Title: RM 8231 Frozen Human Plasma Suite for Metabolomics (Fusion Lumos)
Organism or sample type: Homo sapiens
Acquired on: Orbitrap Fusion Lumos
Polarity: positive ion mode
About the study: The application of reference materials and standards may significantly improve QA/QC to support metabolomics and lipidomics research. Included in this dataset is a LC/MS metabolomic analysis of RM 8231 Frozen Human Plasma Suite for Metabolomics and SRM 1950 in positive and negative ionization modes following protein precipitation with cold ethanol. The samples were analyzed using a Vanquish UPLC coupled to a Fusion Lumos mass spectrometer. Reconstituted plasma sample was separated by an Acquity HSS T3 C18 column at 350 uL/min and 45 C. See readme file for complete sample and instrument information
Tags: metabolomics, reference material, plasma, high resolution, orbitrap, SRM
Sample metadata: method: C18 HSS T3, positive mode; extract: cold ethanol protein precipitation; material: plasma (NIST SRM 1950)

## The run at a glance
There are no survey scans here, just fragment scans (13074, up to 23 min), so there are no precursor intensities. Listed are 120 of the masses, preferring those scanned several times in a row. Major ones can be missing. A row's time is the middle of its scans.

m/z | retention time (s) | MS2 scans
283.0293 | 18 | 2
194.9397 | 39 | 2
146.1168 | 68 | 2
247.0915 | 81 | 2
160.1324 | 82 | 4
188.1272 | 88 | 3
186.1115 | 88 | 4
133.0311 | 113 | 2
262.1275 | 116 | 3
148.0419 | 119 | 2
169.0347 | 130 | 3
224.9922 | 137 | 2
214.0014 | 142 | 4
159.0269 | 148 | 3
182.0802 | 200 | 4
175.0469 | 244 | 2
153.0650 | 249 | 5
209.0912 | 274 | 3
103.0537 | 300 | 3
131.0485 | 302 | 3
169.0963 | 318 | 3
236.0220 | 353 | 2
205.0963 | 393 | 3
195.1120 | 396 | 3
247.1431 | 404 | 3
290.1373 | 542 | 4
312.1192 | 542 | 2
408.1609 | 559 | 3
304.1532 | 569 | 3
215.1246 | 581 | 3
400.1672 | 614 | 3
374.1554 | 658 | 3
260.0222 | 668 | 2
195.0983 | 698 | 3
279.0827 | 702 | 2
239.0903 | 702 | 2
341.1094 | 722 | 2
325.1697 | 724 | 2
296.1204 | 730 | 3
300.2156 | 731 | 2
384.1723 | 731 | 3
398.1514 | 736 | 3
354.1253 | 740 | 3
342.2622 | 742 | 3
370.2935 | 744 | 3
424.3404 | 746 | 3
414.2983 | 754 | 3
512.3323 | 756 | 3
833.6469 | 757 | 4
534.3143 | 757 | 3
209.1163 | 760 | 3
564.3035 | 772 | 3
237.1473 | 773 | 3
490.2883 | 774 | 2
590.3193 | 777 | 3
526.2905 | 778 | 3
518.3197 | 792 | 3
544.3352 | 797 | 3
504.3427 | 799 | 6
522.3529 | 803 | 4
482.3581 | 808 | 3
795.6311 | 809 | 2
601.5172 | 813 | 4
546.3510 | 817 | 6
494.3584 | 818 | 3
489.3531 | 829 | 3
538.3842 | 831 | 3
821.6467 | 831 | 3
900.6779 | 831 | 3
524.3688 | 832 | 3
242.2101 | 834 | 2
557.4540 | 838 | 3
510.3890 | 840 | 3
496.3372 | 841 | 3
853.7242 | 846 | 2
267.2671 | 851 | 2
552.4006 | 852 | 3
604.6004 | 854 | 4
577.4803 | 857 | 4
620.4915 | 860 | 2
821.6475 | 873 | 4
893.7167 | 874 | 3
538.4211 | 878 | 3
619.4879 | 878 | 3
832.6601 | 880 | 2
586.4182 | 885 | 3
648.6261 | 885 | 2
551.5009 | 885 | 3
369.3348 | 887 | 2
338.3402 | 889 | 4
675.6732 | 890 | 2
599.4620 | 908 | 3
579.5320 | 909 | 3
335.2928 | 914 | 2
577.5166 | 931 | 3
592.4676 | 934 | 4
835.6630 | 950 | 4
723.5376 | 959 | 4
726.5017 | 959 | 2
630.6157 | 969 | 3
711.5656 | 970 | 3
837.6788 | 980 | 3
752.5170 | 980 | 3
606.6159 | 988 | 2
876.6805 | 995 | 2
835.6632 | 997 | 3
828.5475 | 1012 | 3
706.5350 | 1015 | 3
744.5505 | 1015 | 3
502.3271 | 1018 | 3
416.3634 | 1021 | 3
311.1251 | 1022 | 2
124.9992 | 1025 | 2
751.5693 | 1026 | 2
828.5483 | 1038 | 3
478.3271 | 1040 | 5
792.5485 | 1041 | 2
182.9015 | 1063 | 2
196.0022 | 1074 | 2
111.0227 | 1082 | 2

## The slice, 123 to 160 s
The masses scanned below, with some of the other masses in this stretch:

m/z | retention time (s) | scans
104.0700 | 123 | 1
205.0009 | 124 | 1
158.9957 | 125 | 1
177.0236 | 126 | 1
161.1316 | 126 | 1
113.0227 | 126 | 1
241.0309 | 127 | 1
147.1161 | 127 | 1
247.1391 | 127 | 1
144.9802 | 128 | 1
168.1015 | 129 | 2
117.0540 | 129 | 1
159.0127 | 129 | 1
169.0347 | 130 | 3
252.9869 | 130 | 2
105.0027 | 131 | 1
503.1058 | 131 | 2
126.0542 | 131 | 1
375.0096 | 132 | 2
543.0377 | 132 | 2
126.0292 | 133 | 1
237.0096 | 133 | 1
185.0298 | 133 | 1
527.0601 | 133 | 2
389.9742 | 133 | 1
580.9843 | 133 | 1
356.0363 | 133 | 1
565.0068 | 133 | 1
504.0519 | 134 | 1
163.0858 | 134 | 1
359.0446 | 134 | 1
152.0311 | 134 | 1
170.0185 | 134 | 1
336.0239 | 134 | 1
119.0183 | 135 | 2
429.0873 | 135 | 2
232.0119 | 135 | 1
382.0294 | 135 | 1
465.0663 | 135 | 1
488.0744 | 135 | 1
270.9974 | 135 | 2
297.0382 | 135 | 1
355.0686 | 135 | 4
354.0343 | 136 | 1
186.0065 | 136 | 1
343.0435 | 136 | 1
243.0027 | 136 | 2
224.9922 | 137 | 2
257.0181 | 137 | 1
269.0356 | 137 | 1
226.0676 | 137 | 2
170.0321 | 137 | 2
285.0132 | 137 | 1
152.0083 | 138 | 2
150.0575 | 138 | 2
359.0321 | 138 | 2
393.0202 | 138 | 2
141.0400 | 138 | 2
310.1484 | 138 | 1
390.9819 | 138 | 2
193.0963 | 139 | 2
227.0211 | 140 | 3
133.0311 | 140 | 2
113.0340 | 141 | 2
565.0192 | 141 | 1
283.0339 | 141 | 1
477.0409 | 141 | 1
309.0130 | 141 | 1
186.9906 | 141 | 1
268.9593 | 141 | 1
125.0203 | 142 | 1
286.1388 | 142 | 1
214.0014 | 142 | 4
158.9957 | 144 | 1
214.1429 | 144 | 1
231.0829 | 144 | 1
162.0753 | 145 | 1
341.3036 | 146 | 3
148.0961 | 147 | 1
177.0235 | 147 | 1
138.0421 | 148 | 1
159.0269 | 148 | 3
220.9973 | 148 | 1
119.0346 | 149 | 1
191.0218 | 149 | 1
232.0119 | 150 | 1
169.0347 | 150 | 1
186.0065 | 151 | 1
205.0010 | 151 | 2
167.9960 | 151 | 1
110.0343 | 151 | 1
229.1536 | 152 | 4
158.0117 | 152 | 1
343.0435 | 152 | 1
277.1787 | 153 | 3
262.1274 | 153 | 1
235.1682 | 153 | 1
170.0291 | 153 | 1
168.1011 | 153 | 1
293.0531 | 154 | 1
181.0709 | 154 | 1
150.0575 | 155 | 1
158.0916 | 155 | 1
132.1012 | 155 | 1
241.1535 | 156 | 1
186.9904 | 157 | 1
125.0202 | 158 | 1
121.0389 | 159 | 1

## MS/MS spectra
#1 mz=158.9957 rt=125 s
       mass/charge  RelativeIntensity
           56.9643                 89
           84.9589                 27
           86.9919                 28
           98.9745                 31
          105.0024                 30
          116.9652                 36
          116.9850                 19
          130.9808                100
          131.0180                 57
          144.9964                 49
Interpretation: Neutral losses: C2H2O to 116.9850, C2H4O2 to 98.9745. Formula: undetermined. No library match.

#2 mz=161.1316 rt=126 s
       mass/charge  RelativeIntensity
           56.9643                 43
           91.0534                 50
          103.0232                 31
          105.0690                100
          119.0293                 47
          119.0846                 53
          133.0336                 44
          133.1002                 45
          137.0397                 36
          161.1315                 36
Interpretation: Ion formula C12H17+; adduct and structure open.

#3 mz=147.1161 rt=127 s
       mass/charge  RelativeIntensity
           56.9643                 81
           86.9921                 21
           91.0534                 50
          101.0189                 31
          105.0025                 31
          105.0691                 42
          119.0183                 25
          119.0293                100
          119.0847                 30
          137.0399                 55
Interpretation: Neutral losses: C2H4 to 119.0847, C3H6 to 105.0691, C4H8 to 91.0534. Fragments with one fitting formula: 119.0847 C9H11+, 105.0691 C8H9+, 91.0534 C7H7+. Formula: undetermined. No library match.

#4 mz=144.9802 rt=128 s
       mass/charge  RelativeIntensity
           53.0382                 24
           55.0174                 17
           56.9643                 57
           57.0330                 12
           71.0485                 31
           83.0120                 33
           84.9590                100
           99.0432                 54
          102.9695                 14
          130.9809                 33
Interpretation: Neutral losses: C2H2O to 102.9695, C2H4O2 to 84.9590. Fragments with one fitting formula: 83.0120 C4H3O2+. Formula: undetermined. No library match.

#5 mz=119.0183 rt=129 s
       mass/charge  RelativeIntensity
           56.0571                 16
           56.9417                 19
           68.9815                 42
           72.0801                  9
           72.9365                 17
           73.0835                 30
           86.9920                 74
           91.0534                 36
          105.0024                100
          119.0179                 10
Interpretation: Reads as magnesium adduct ion (MgC2H7O4+). Estimated probability 0.87.

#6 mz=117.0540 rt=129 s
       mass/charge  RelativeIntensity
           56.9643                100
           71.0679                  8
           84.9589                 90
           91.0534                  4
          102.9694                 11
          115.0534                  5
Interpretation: Best ion formula, uncertain: C5H9O3+. The call may need more than this one scan. Much of the strong signal is not assigned to this ion.

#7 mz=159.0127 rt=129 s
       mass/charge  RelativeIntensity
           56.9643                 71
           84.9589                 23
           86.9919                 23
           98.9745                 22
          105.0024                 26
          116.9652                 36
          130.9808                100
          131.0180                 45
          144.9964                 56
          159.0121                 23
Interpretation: Neutral losses: CO to 131.0180, C2H4 to 130.9808, C3H6 to 116.9652. Formula: undetermined. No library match.

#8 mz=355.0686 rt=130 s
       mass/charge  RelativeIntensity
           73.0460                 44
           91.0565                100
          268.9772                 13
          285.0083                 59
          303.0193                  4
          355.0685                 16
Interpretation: Reads as siloxane background ion. Estimated probability 0.95.

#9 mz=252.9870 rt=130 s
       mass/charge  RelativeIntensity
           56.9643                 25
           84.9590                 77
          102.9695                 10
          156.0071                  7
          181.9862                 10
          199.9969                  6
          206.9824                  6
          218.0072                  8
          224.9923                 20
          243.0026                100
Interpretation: Reads as calcium adduct ion (CaC6H5N4O5+). Estimated probability 0.62.

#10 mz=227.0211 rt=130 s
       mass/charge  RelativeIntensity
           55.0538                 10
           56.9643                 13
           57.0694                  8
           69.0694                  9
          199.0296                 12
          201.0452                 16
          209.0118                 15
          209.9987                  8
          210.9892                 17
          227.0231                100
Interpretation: Fragments with one fitting formula: 69.0694 C5H9+, 57.0694 C4H9+, 55.0538 C4H7+. Formula: undetermined. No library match.

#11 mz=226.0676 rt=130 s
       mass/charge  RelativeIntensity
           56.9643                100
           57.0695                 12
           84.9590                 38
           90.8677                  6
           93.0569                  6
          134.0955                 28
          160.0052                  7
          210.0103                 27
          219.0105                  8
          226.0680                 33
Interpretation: Ion formula C8H13NNaO5+; adduct and structure open. Another ion of the same compound would help confirm this.

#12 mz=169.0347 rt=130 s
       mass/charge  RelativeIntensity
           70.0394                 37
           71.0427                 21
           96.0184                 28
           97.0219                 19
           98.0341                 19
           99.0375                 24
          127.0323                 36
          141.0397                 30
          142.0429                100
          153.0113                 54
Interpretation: Ion formula C5H5N4O3+; adduct and structure open. Much of the strong signal is not assigned to this ion.

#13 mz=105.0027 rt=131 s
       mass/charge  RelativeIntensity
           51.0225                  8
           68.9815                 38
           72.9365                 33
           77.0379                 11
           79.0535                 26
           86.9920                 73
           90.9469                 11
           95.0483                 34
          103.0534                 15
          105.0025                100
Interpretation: Neutral losses: H2O to 86.9920, 2 H2O to 68.9815. Formula: undetermined. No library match.

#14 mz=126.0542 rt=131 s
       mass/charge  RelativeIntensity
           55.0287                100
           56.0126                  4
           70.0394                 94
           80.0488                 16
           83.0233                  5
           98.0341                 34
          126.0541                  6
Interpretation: Likely formula C6H7NO2 ([M+H]+, ion C6H8NO2+). Much of the strong signal is not assigned to this ion.

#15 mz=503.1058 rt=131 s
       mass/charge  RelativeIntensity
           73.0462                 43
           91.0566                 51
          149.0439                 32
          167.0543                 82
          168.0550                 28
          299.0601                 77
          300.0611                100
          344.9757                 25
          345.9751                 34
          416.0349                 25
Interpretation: Reads as siloxane background ion. Estimated probability 0.95.

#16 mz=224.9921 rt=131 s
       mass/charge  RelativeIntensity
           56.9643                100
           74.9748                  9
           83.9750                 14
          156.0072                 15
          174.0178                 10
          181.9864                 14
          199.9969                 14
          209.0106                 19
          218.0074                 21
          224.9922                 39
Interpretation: Reads as calcium adduct ion (CaC5H5N4O4+). Estimated probability 0.51.

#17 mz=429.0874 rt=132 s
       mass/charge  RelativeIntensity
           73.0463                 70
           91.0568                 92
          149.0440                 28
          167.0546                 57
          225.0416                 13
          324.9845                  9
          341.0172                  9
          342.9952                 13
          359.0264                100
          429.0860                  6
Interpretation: Reads as siloxane background ion. Estimated probability 0.95.

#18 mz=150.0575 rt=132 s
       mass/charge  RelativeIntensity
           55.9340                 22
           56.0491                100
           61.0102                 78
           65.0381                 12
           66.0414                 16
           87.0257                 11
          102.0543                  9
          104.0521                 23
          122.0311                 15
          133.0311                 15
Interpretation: C5H11NO2S, [M+H]+: Methionine or an isomer (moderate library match). CSCCC(N)C(=O)O.
Assigned peaks:
  56.0491 C3H6N+ (C2H6O2S lost)
  61.0102 C2H5S+ (C3H7NO2 lost)
  87.0257 C4H7S+ (CH5NO2 lost)
  102.0543 C4H8NO2+ (CH4S lost)
  104.0521 C4H10NS+ (CH2O2 lost)
  133.0311 C5H9O2S+ (NH3 lost)

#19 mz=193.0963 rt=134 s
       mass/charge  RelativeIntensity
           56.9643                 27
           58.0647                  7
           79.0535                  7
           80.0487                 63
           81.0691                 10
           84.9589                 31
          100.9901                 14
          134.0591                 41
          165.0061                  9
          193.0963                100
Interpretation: [M+H]+ of C10H12N2O2; a weak lead is 3-Hydroxycotinine, CN1C(=O)C(O)CC1c1cccnc1 or something close to it. Estimated probability 0.59.
Structure candidates for C10H12N2O2 [M+H]+, most likely first:
  3-Hydroxycotinine, CN1C(=O)C(O)CC1c1cccnc1 0.38
  other 0.62
Assigned peaks:
  58.0647 C3H8N+ (C7H5NO2 lost)
  79.0535 C6H7+ (C4H6N2O2 lost)
  80.0487 C5H6N+ (C5H7NO2 lost)
  81.0691 C6H9+ (C4H4N2O2 lost)
  134.0591 C8H8NO+ (C2H5NO lost)
  193.0963 C10H13N2O2+ (precursor)

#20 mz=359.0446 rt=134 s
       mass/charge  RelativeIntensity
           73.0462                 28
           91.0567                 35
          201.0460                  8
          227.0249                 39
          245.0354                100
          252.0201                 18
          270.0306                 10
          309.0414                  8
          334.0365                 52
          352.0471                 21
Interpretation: [2M+Na]+ of C5H4N4O3; best candidate, uncertain: Uric acid, O=c1[nH]c(=O)c2[nH]c(O)nc2[nH]1. Another ion of the same compound would help confirm this. Estimated probability 0.51.
Assigned peaks:
  334.0365 C8H7N8NaO6+•

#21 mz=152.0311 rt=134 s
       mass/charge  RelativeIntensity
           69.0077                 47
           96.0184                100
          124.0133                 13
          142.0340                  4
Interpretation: [M+Na]+ of C5H7NO3; best candidate, uncertain: Pyroglutamic acid, O=C1CCC(C(=O)O)N1. Another ion of the same compound would help confirm this. Estimated probability 0.63.

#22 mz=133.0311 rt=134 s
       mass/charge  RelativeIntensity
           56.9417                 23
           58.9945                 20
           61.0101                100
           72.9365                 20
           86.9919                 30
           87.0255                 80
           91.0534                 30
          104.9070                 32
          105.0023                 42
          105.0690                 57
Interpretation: Elutes with scan 18, and together they fit one molecule, C5H11NO2S, as [M+H]+ there and [M+H-NH3]+ here. So this ion is probably C5H9O2S+.

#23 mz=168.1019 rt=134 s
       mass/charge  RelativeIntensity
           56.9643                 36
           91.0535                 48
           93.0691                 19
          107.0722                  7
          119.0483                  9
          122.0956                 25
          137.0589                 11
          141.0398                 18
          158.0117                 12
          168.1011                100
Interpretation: Best ion formula, uncertain: C9H14NO2+. Estimated probability 0.70.
Structure candidates for C9H13NO2 [M+H]+, most likely first:
  Ecgonidine, CN1C2CC=C(C(=O)O)C1CC2 0.40
  8-methyl-8-azabicyclo[3.2.1]oct-6-ene-1-carboxylic acid, CN1C2C=CC1(C(=O)O)CCC2 0.07
  6-methyl-6-azatricyclo[3.2.1.02,4]octane-7-carboxylic acid, CN1C2CC(C3CC32)C1C(=O)O 0.03
  other 0.50
Assigned peaks:
  91.0535 C7H7+ (C2H7NO2 lost)
  93.0691 C7H9+ (C2H5NO2 lost)
  107.0722 C7H9N+•
  119.0483 C8H7O+
  122.0956 C8H12N+ (CH2O2 lost)
  137.0589 C8H9O2+ (CH5N lost)
  168.1011 C9H14NO2+ (precursor)

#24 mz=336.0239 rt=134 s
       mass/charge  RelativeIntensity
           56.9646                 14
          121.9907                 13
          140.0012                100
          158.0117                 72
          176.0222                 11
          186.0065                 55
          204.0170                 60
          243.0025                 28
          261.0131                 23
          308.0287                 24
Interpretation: Neutral losses: CO to 308.0287. Formula: undetermined. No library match.

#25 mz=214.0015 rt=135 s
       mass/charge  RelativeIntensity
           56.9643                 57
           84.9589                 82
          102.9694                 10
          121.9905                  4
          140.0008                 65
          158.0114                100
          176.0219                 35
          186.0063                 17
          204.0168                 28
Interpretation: Reads as calcium adduct ion (CaC6H8NO5+). Estimated probability 0.79.

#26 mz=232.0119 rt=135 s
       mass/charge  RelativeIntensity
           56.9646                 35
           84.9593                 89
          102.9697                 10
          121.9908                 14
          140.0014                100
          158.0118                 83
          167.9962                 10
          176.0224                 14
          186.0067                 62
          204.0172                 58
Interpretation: Reads as calcium adduct ion (CaC6H10NO6+). Estimated probability 0.95.

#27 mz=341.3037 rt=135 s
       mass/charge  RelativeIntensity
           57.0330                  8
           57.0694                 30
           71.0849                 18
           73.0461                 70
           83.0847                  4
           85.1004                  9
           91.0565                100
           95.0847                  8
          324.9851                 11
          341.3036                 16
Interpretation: Ion formula C21H41O3+; adduct and structure open. A better scan would help confirm this. Much of the strong signal is not assigned to this ion.

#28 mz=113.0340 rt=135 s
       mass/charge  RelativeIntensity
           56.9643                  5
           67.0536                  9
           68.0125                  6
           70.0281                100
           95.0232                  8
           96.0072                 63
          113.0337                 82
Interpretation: [M+H]+ of C4H4N2O2; best candidate, uncertain: Uracil, O=c1cc[nH]c(=O)[nH]1. Estimated probability 0.61. Likely class: Diazines.
Structure candidates for C4H4N2O2 [M+H]+, most likely first:
  Uracil, O=c1cc[nH]c(=O)[nH]1 0.61
  other 0.39
Assigned peaks:
  68.0125 C3H2NO+ (CH3NO lost)
  70.0281 C3H4NO+ (HNCO lost)
  95.0232 C4H3N2O+ (H2O lost)
  96.0072 C4H2NO2+ (NH3 lost)
  113.0337 C4H5N2O2+ (precursor)

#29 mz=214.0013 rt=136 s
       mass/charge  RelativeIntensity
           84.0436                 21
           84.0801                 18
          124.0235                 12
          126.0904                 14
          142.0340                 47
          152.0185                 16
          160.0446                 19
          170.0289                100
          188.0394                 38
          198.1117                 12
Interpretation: Reads as calcium adduct ion (CaC6H8NO5+). A better scan would help confirm this. Estimated probability 0.78.

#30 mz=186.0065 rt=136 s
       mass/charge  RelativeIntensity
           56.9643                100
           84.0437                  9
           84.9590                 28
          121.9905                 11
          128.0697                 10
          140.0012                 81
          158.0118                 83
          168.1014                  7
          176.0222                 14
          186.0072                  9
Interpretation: Reads as calcium adduct ion (CaC5H8NO4+). Estimated probability 0.73.

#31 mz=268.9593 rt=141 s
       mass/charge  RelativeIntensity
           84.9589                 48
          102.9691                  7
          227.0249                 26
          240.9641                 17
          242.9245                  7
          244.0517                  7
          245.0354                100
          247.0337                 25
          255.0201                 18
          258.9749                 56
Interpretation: Neutral losses: CO to 240.9641. Formula: undetermined. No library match.

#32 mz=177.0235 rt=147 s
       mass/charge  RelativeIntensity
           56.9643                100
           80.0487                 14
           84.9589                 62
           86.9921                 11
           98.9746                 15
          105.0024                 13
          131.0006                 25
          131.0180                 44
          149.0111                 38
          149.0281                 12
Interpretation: Neutral losses: CO to 149.0281, CH2O2 to 131.0180. Formula: undetermined. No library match.

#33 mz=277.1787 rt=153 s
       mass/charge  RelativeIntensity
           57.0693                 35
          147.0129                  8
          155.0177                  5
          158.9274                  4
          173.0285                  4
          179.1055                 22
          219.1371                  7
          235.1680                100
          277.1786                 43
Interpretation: Likely formula C17H24O3 ([M+H]+, ion C17H25O3+). Estimated probability 0.79.
Structure candidates for C17H24O3 [M+H]+, most likely first:
  (2,6-ditert-butyl-4-formylphenyl) acetate, CC(=O)Oc1c(C(C)(C)C)cc(C=O)cc1C(C)(C)C 0.29
  (2,4-ditert-butyl-6-formylphenyl) acetate, CC(=O)Oc1c(C=O)cc(C(C)(C)C)cc1C(C)(C)C 0.05
  (3,6-ditert-butyl-2-formylphenyl) acetate, CC(=O)Oc1c(C(C)(C)C)ccc(C(C)(C)C)c1C=O 0.03
  CC(=O)OC=C1C=C(C(C)(C)C)C(=O)C(C(C)(C)C)=C1 0.03
  other 0.60
Assigned peaks:
  57.0693 C4H9+
  179.1055 C11H15O2+ (C6H10O lost)
  219.1371 C14H19O2+ (C3H6O lost)
  235.1680 C15H23O2+ (C2H2O lost)
  277.1786 C17H25O3+ (precursor)

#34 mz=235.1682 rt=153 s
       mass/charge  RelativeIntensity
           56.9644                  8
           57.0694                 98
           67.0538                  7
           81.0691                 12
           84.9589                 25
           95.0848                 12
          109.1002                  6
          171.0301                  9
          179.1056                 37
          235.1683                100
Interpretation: [M+H]+ of C15H22O2; a weak lead is 3,5-Ditert-butyl-4-hydroxybenzaldehyde, CC(C)(C)c1cc(C=O)cc(C(C)(C)C)c1O or something close to it. Estimated probability 0.53.
Structure candidates for C15H22O2 [M+H]+, most likely first:
  3,5-Ditert-butyl-4-hydroxybenzaldehyde, CC(C)(C)c1cc(C=O)cc(C(C)(C)C)c1O 0.36
  3,5-Di-tert-butylsalicylaldehyde, CC(C)(C)c1cc(C=O)c(O)c(C(C)(C)C)c1 0.12
  other 0.52
Assigned peaks:
  57.0694 C4H9+ (C11H14O2 lost)
  67.0538 C5H7+ (C10H16O2 lost)
  81.0691 C6H9+ (C9H14O2 lost)
  95.0848 C7H11+ (C8H12O2 lost)
  109.1002 C8H13+ (C7H10O2 lost)
  179.1056 C11H15O2+ (C4H8 lost)
  235.1683 C15H23O2+ (precursor)

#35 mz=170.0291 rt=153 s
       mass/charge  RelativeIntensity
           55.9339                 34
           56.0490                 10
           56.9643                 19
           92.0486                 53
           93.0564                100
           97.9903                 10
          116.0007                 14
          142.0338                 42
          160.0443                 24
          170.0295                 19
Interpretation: Neutral losses: CO to 142.0338. Formula: undetermined. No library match.

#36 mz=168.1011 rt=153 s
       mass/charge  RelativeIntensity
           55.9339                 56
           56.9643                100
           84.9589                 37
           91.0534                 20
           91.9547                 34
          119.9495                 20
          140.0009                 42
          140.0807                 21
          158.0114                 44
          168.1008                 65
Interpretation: Best ion formula, uncertain: C9H14NO2+. Much of the strong signal is not assigned to this ion.

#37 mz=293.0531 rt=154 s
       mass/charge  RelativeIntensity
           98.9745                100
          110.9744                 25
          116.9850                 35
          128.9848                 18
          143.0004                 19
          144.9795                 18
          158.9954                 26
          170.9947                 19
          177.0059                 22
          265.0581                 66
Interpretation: Reads as calcium adduct ion (CaC9H17O8+). Estimated probability 0.96.

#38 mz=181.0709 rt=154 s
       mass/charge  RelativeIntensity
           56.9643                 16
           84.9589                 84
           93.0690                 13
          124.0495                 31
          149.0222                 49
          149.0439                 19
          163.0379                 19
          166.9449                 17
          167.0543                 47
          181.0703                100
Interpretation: Likely formula C7H8N4O2 ([M+H]+, ion C7H9N4O2+).

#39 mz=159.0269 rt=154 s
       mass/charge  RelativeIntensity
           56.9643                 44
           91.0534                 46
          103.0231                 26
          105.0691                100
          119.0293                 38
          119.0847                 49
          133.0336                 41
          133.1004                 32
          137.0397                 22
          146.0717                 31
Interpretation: Best ion formula, uncertain: C5H4N4NaO+. Another ion of the same compound would help confirm this. Much of the strong signal is not assigned to this ion.

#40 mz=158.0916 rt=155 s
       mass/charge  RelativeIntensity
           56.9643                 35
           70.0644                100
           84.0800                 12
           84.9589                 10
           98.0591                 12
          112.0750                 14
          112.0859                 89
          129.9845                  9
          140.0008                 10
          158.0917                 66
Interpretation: Likely formula C6H11N3O2 ([M+H]+, ion C6H12N3O2+). Estimated probability 0.84.
Structure candidates for C6H11N3O2 [M+H]+, most likely first:
  2-amino-5-(cyanoamino)pentanoic acid, N#CNCCCC(N)C(=O)O 0.21
  NC1=NCCCC(C(=O)O)N1 0.04
  other 0.75
Assigned peaks:
  70.0644 C4H8N+ (C2H4N2O2 lost)
  84.0800 C5H10N+ (CH2N2O2 lost)
  98.0591 C5H8NO+ (CH4N2O lost)
  112.0859 C5H10N3+ (CH2O2 lost)
  158.0917 C6H12N3O2+ (precursor)

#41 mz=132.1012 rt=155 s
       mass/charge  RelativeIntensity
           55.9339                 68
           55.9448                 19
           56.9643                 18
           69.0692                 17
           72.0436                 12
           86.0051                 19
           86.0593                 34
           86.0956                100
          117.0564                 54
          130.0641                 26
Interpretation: [M+H]+ of C6H13NO2; a weak lead is Isoleucine, CCC(C)C(N)C(=O)O or something close to it.

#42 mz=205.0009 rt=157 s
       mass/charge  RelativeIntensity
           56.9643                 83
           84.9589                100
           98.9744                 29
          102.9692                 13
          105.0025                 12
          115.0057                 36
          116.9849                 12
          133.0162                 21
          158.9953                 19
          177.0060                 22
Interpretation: Reads as calcium adduct ion (CaC5H9O6+). Estimated probability 0.69.

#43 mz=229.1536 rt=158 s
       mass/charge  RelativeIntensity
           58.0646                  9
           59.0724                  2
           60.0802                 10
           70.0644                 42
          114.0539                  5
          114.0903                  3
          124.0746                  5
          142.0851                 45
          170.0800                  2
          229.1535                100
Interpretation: [M]+ of C11H21N2O3; best candidate, uncertain: Tmap, CC(C(=O)N1CCCC1C(=O)[O-])[N+](C)(C)C. Estimated probability 0.70.
Structure candidates for C11H20N2O3 [M]+, most likely first:
  Tmap, CC(C(=O)N1CCCC1C(=O)[O-])[N+](C)(C)C 0.70
  other 0.30
Assigned peaks:
  58.0646 C3H8N+ (C8H13NO3 lost)
  60.0802 C3H10N+ (C8H11NO3 lost)
  70.0644 C4H8N+ (C7H13NO3 lost)
  114.0539 C5H8NO2+ (C6H13NO lost)
  114.0903 C6H12NO+ (C5H9NO2 lost)
  124.0746 C7H10NO+ (C4H11NO2 lost)
  142.0851 C7H12NO2+ (C4H9NO lost)
  170.0800 C8H12NO3+ (C3H9N lost)
  229.1535 C11H21N2O3+ (precursor)

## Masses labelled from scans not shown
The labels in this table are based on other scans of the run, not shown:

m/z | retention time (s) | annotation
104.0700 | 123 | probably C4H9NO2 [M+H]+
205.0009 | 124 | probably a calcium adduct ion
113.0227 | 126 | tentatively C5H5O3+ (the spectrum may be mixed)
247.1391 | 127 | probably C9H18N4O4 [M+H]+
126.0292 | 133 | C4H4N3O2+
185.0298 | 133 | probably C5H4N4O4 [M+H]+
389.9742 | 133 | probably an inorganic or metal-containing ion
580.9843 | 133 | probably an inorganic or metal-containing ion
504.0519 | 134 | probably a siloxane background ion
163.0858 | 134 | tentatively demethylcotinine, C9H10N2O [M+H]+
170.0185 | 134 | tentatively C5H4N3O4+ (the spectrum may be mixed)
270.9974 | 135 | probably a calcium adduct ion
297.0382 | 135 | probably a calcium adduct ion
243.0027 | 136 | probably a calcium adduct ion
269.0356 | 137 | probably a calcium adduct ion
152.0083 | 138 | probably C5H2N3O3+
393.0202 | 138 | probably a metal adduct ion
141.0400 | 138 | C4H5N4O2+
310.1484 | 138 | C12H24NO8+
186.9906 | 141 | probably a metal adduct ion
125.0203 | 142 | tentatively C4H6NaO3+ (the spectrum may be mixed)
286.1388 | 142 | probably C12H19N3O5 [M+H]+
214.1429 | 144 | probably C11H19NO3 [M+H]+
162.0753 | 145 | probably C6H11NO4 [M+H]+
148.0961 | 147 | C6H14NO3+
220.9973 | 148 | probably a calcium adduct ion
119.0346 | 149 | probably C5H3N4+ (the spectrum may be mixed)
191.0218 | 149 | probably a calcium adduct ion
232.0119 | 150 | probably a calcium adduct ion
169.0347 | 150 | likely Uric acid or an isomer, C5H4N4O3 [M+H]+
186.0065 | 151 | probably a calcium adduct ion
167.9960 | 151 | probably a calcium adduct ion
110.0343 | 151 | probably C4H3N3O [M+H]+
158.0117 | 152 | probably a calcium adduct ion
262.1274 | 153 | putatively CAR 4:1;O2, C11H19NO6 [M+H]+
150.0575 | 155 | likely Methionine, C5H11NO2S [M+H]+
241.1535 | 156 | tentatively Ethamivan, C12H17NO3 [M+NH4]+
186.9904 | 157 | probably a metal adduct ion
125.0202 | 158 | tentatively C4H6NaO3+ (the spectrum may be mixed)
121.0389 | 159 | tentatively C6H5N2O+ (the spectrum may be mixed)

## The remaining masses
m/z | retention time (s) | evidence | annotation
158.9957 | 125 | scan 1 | not assigned
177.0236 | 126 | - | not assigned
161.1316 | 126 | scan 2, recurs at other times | probably C12H17+ (perhaps background, or a peak's tail)
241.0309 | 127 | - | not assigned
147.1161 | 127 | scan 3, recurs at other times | not assigned (perhaps background, or a peak's tail)
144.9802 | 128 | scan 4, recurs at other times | not assigned (perhaps background, or a peak's tail)
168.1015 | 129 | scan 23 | tentatively C9H14NO2+
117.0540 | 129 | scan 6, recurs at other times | tentatively C5H9O3+ (the spectrum may be mixed) (perhaps background, or a peak's tail)
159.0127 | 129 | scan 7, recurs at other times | not assigned (perhaps background, or a peak's tail)
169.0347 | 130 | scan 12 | probably C5H5N4O3+ (the spectrum may be mixed)
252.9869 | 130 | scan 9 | probably a calcium adduct ion
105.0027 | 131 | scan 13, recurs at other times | not assigned (perhaps background, or a peak's tail)
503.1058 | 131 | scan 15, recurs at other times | probably a siloxane background ion (perhaps background, or a peak's tail)
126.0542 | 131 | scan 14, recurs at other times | probably C6H7NO2 [M+H]+ (the spectrum may be mixed) (perhaps background, or a peak's tail)
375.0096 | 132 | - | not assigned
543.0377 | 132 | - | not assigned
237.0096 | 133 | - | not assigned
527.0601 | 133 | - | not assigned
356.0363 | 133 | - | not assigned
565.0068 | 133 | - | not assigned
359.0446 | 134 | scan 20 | tentatively Uric acid, C5H4N4O3 [2M+Na]+
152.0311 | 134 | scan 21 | tentatively Pyroglutamic acid, C5H7NO3 [M+Na]+
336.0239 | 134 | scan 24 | not assigned
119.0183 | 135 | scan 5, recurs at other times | probably a magnesium adduct ion (perhaps background, or a peak's tail)
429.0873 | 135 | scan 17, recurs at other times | probably a siloxane background ion (perhaps background, or a peak's tail)
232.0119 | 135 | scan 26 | probably a calcium adduct ion
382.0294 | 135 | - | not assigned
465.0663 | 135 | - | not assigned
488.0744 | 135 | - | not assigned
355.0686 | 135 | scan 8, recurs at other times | probably a siloxane background ion (perhaps background, or a peak's tail)
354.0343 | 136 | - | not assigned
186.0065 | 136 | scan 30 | probably a calcium adduct ion
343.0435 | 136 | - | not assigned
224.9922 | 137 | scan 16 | probably a calcium adduct ion
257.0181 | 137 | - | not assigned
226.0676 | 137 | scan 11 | probably C8H13NNaO5+
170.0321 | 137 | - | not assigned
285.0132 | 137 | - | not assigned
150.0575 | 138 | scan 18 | tentatively Methionine or an isomer, C5H11NO2S [M+H]+
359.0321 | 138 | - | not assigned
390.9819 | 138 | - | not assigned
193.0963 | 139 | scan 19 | tentatively 3-Hydroxycotinine or an isomer, C10H12N2O2 [M+H]+
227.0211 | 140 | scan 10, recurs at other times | not assigned (perhaps background, or a peak's tail)
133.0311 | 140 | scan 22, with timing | probably [M+H-NH3]+ of the molecule that gives 150.0575 (tentatively Methionine or an isomer)
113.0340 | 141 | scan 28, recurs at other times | tentatively Uracil, C4H4N2O2 [M+H]+ (perhaps background, or a peak's tail)
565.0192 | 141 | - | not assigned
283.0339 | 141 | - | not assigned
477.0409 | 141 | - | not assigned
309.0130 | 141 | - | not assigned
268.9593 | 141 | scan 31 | not assigned
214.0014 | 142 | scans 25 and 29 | probably a calcium adduct ion
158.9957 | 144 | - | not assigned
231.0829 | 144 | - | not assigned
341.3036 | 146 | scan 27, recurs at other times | probably C21H41O3+ (the spectrum may be mixed) (perhaps background, or a peak's tail)
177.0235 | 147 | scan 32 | not assigned
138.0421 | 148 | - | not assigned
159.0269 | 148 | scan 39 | tentatively C5H4N4NaO+ (the spectrum may be mixed)
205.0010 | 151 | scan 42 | probably a calcium adduct ion
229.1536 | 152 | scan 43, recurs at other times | tentatively Tmap, C11H21N2O3 [M]+ (perhaps background, or a peak's tail)
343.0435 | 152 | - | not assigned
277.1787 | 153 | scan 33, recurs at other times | probably C17H24O3 [M+H]+ (perhaps background, or a peak's tail)
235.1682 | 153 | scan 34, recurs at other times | tentatively 3,5-Ditert-butyl-4-hydroxybenzaldehyde or an isomer, C15H22O2 [M+H]+, usually a lab contaminant (perhaps background, or a peak's tail)
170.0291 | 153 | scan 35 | not assigned
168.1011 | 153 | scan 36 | tentatively C9H14NO2+ (the spectrum may be mixed)
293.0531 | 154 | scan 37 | probably a calcium adduct ion
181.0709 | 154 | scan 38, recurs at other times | probably C7H8N4O2 [M+H]+ (perhaps background, or a peak's tail)
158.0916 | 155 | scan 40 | probably C6H11N3O2 [M+H]+
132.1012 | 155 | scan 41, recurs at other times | tentatively Isoleucine or an isomer, C6H13NO2 [M+H]+ (perhaps background, or a peak's tail)

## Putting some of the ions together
- At 138 s, 2 masses probably come from one molecule, tentatively Methionine or an isomer (C5H11NO2S): 150.0575 [M+H]+ and 133.0311 [M+H-NH3]+.